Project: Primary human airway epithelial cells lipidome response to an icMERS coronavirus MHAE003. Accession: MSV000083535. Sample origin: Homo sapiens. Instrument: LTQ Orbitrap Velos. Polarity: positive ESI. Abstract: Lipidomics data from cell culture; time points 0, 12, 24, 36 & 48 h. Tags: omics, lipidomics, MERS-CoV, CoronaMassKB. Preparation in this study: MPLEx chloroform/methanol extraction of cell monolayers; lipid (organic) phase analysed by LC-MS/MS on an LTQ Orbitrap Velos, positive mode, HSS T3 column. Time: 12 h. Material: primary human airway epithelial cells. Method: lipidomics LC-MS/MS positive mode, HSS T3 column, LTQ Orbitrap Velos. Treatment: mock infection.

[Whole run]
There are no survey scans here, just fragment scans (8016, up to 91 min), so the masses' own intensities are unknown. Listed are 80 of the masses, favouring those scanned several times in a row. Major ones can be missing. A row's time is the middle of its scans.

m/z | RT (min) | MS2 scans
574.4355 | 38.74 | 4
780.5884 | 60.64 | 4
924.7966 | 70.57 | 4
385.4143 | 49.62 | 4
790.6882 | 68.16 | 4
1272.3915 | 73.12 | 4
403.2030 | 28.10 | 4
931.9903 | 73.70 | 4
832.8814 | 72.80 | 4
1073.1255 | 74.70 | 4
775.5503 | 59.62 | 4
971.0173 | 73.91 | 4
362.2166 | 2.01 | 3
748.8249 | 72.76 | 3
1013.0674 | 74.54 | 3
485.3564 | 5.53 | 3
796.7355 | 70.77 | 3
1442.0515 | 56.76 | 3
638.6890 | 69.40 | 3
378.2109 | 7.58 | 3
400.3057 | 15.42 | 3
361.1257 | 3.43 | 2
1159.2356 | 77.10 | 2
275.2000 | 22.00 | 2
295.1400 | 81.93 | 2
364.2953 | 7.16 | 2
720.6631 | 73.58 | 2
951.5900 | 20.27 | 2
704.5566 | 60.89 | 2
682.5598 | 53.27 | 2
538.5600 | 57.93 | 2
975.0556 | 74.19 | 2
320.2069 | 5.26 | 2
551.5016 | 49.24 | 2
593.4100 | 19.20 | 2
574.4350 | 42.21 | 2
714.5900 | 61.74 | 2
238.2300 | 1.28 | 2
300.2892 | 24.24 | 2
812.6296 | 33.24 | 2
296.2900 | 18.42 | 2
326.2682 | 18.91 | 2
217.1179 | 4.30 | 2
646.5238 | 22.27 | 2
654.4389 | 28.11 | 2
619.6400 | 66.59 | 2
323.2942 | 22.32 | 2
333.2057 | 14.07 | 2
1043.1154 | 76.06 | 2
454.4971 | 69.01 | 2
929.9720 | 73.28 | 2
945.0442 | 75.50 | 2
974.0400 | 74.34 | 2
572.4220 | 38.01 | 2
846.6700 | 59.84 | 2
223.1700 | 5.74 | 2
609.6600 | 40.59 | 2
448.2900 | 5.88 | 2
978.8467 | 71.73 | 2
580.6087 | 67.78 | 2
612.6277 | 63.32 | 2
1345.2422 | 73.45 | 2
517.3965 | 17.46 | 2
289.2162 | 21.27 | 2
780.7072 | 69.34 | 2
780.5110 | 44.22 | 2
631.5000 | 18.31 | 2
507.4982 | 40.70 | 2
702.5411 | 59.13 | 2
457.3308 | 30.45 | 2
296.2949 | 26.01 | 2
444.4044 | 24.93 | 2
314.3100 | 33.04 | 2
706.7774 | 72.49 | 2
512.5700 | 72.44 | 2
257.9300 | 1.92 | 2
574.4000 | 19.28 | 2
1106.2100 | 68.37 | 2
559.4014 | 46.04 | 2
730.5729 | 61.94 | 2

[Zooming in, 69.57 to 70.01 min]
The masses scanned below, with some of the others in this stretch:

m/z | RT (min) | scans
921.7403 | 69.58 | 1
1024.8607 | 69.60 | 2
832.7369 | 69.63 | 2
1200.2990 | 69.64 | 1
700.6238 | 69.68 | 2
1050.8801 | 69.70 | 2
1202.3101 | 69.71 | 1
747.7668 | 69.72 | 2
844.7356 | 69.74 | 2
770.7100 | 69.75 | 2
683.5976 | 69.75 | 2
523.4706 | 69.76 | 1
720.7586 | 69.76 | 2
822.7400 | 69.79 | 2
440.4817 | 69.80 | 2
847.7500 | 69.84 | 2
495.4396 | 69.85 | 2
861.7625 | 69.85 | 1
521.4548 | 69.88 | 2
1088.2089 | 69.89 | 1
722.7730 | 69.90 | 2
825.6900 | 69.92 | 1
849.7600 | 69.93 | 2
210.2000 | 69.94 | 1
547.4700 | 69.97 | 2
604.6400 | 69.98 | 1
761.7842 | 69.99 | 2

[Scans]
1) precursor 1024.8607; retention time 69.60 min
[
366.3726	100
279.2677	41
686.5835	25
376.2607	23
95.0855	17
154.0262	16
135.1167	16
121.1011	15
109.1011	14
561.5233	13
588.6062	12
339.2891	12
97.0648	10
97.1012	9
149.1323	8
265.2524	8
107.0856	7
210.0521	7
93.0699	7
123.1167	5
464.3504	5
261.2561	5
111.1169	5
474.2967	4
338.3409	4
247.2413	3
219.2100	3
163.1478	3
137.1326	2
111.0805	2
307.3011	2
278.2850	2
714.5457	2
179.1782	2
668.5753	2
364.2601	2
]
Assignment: Fragments with one fitting formula: 149.1323 C11H17+, 135.1167 C10H15+, 123.1167 C9H15+, 121.1011 C9H13+, 109.1011 C8H13+, 107.0856 C8H11+, 97.1012 C7H13+, 95.0855 C7H11+, 93.0699 C7H9+.

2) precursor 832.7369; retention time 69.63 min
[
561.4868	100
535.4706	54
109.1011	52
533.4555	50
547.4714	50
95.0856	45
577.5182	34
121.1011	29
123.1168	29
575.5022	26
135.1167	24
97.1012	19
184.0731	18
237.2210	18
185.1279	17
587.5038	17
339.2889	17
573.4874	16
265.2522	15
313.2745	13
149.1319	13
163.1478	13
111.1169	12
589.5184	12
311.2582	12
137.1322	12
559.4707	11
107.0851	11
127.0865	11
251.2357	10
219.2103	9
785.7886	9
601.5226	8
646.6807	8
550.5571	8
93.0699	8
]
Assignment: Level 3: TG 49:3 | C52H94O6 | [M+NH4]+.
Peak assignments: 601.5226 = C39H69O4+; 589.5184 = C38H69O4+; 587.5038 = C38H67O4+; 577.5182 = C37H69O4+; 575.5022 = C37H67O4+; 573.4874 = C37H65O4+; 561.4868 = C36H65O4+; 559.4707 = C36H63O4+; 550.5571 = C36H72NO2+; 547.4714 = C35H63O4+; 535.4706 = C34H63O4+; 533.4555 = C34H61O4+; 339.2889 = C21H39O3+; 313.2745 = C19H37O3+; 311.2582 = C19H35O3+; 265.2522 = C18H33O+; 251.2357 = C17H31O+; 237.2210 = C16H29O+; 219.2103 = C16H27+; 163.1478 = C12H19+; 149.1319 = C11H17+; 137.1322 = C10H17+; 135.1167 = C10H15+; 123.1168 = C9H15+; 121.1011 = C9H13+; 111.1169 = C8H15+; 109.1011 = C8H13+; 107.0851 = C8H11+; 97.1012 = C7H13+; 95.0856 = C7H11+; 93.0699 = C7H9+

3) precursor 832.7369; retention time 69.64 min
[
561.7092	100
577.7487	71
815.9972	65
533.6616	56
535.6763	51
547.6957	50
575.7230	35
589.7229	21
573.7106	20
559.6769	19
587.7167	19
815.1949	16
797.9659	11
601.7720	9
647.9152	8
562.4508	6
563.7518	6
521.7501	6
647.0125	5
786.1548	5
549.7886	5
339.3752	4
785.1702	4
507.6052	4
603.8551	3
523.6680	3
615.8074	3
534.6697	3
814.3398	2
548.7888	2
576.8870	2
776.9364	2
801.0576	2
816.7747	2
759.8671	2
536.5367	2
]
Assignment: Tentative composition C52H98NO6+.

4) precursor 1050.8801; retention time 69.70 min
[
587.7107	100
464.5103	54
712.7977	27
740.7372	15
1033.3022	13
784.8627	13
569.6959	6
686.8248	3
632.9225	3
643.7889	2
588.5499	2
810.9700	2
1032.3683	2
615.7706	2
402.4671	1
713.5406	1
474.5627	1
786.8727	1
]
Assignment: Tentative composition C63H121NO8P+.

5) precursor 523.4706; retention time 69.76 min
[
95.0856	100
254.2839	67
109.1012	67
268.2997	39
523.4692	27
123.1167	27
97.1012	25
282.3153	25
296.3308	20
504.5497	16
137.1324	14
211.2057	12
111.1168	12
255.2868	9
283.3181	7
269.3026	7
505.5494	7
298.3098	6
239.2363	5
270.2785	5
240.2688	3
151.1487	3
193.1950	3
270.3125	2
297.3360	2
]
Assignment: Tentative composition C33H63O4+.
Peak assignments: 523.4692 = C33H63O4+ precursor; 239.2363 = C16H31O+; 211.2057 = C14H27O+; 137.1324 = C10H17+; 123.1167 = C9H15+; 111.1168 = C8H15+; 109.1012 = C8H13+; 97.1012 = C7H13+; 95.0856 = C7H11+

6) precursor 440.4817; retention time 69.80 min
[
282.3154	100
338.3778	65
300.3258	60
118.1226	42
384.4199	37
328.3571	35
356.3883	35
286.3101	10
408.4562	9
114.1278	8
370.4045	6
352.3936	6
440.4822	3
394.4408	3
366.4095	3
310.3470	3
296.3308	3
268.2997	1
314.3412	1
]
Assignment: Ion formula C29H62NO+; adduct and structure open.
Peak assignments: 440.4822 = C29H62NO+ precursor; 408.4562 = C28H58N+ (loss of CH4O); 384.4199 = C25H54NO+ (loss of C4H8); 370.4045 = C24H52NO+ (loss of C5H10); 356.3883 = C23H50NO+ (loss of C6H12); 352.3936 = C24H50N+ (loss of C5H12O); 338.3778 = C23H48N+; 328.3571 = C21H46NO+; 300.3258 = C19H42NO+; 286.3101 = C18H40NO+; 282.3154 = C19H40N+; 118.1226 = C6H16NO+; 114.1278 = C7H16N+

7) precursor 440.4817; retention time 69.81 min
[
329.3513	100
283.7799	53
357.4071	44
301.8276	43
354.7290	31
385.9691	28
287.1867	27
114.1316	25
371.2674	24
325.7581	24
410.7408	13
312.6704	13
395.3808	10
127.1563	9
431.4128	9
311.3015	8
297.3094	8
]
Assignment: Ion formula C29H62NO+; adduct and structure open. A better scan would help confirm this.

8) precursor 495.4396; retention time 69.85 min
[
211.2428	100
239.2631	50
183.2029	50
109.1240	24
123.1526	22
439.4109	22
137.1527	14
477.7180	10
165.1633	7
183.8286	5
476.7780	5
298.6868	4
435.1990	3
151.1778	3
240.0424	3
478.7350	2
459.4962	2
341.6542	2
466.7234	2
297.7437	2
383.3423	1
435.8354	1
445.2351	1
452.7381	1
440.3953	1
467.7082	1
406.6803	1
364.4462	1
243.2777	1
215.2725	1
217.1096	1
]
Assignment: Ion formula C31H59O4+; adduct and structure open. A better scan would help confirm this.

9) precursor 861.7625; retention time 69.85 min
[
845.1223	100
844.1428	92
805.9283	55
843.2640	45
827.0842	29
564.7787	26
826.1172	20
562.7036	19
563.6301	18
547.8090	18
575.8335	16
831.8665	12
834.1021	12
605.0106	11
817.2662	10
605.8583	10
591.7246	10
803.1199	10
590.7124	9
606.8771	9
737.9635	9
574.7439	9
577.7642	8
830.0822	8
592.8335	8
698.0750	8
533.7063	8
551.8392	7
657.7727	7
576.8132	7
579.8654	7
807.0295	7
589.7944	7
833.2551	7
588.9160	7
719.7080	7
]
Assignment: Tentative composition C53H101N2O6+. This ion alone may not settle the call.

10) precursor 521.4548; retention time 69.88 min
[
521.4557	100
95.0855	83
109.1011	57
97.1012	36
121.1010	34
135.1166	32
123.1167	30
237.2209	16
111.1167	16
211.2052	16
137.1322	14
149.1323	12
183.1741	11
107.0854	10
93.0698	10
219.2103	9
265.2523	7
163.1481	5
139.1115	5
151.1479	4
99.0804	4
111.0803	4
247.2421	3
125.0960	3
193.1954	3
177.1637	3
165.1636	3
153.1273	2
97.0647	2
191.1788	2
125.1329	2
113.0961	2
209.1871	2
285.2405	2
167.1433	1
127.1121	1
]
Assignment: Ion formula C33H61O4+; adduct and structure open. Likely class: Glycerolipids.
Peak assignments: 521.4557 = C33H61O4+ precursor; 265.2523 = C18H33O+; 237.2209 = C16H29O+; 219.2103 = C16H27+; 211.2052 = C14H27O+; 183.1741 = C12H23O+; 163.1481 = C12H19+; 151.1479 = C11H19+; 149.1323 = C11H17+; 139.1115 = C9H15O+; 137.1322 = C10H17+; 135.1166 = C10H15+; 123.1167 = C9H15+; 121.1010 = C9H13+; 111.1167 = C8H15+; 111.0803 = C7H11O+; 109.1011 = C8H13+; 107.0854 = C8H11+; 99.0804 = C6H11O+; 97.1012 = C7H13+; 95.0855 = C7H11+; 93.0698 = C7H9+

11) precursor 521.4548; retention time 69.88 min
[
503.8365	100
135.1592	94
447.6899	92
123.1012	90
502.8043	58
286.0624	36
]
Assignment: Ion formula C33H61O4+; adduct and structure open. A better scan would help confirm this.

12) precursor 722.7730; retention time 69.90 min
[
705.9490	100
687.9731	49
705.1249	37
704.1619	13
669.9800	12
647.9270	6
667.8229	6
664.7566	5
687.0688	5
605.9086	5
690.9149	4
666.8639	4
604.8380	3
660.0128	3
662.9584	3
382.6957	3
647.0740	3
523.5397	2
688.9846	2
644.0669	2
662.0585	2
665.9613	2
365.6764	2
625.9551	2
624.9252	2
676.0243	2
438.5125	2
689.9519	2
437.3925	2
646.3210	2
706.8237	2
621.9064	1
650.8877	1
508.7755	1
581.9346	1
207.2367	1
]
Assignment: Tentative composition C48H100NO2+. A better scan would help confirm this. Some main peaks are unassigned, so the spectrum may be mixed.

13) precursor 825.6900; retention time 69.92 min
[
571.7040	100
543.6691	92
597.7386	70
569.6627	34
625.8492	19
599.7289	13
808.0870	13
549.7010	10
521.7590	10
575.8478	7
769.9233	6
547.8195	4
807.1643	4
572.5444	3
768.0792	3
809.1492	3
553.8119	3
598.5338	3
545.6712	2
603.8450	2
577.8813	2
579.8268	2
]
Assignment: Tentative composition C51H94NaO6+. A better scan would help confirm this.

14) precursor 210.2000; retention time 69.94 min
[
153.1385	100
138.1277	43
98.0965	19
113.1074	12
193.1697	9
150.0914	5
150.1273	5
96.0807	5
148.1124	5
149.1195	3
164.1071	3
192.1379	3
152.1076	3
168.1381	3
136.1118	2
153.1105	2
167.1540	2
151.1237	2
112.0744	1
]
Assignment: Unknown.

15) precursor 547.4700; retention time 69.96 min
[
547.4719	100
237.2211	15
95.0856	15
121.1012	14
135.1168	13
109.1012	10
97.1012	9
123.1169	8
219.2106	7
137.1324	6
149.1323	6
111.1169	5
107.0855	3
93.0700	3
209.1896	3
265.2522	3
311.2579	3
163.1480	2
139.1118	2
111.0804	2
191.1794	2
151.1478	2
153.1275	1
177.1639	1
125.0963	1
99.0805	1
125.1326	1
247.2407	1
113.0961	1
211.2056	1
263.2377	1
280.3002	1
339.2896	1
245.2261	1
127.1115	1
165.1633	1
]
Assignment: Ion formula C35H63O4+; adduct and structure open. Likely class: Glycerolipids.
Peak assignments: 547.4719 = C35H63O4+ precursor; 339.2896 = C21H39O3+; 311.2579 = C19H35O3+; 265.2522 = C18H33O+; 263.2377 = C18H31O+; 247.2407 = C18H31+; 245.2261 = C18H29+; 237.2211 = C16H29O+; 219.2106 = C16H27+; 211.2056 = C14H27O+; 209.1896 = C14H25O+; 191.1794 = C14H23+; 177.1639 = C13H21+; 163.1480 = C12H19+; 153.1275 = C10H17O+; 151.1478 = C11H19+; 149.1323 = C11H17+; 139.1118 = C9H15O+; 137.1324 = C10H17+; 135.1168 = C10H15+; 127.1115 = C8H15O+; 125.1326 = C9H17+; 125.0963 = C8H13O+; 123.1169 = C9H15+; 121.1012 = C9H13+; 113.0961 = C7H13O+; 111.1169 = C8H15+; 111.0804 = C7H11O+; 109.1012 = C8H13+; 107.0855 = C8H11+; 99.0805 = C6H11O+; 97.1012 = C7H13+; 95.0856 = C7H11+; 93.0700 = C7H9+

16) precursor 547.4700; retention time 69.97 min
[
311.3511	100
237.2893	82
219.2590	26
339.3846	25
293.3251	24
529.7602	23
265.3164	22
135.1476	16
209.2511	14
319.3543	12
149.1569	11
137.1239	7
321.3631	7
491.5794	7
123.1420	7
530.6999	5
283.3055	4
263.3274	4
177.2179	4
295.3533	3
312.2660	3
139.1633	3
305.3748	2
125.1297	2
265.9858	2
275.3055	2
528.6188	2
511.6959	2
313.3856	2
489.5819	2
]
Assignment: Ion formula C35H63O4+; adduct and structure open. A better scan would help confirm this.

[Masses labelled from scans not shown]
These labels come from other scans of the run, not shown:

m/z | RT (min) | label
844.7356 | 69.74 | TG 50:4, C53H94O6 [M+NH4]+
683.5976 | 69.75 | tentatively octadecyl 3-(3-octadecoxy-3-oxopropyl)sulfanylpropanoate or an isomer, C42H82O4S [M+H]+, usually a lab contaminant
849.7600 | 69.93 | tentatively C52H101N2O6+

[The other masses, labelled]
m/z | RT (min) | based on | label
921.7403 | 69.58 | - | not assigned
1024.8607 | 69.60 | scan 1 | not assigned
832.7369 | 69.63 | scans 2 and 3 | TG 49:3, C52H94O6 [M+NH4]+
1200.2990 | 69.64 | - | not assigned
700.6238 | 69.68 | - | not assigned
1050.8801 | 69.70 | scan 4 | tentatively C63H121NO8P+
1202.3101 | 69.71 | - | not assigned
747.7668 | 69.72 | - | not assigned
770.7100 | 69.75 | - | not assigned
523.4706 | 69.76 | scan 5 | tentatively C33H63O4+
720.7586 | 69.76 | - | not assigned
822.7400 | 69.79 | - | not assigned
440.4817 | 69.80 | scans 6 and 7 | C29H62NO+
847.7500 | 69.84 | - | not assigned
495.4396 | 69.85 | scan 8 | probably C31H59O4+
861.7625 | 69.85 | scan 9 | tentatively C53H101N2O6+
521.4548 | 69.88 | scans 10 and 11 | C33H61O4+
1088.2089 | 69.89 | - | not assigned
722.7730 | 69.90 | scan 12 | tentatively C48H100NO2+ (the spectrum may be mixed)
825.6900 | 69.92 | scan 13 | tentatively C51H94NaO6+
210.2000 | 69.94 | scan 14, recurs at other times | not assigned (perhaps background, or a peak's tail)
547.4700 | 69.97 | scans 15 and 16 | C35H63O4+
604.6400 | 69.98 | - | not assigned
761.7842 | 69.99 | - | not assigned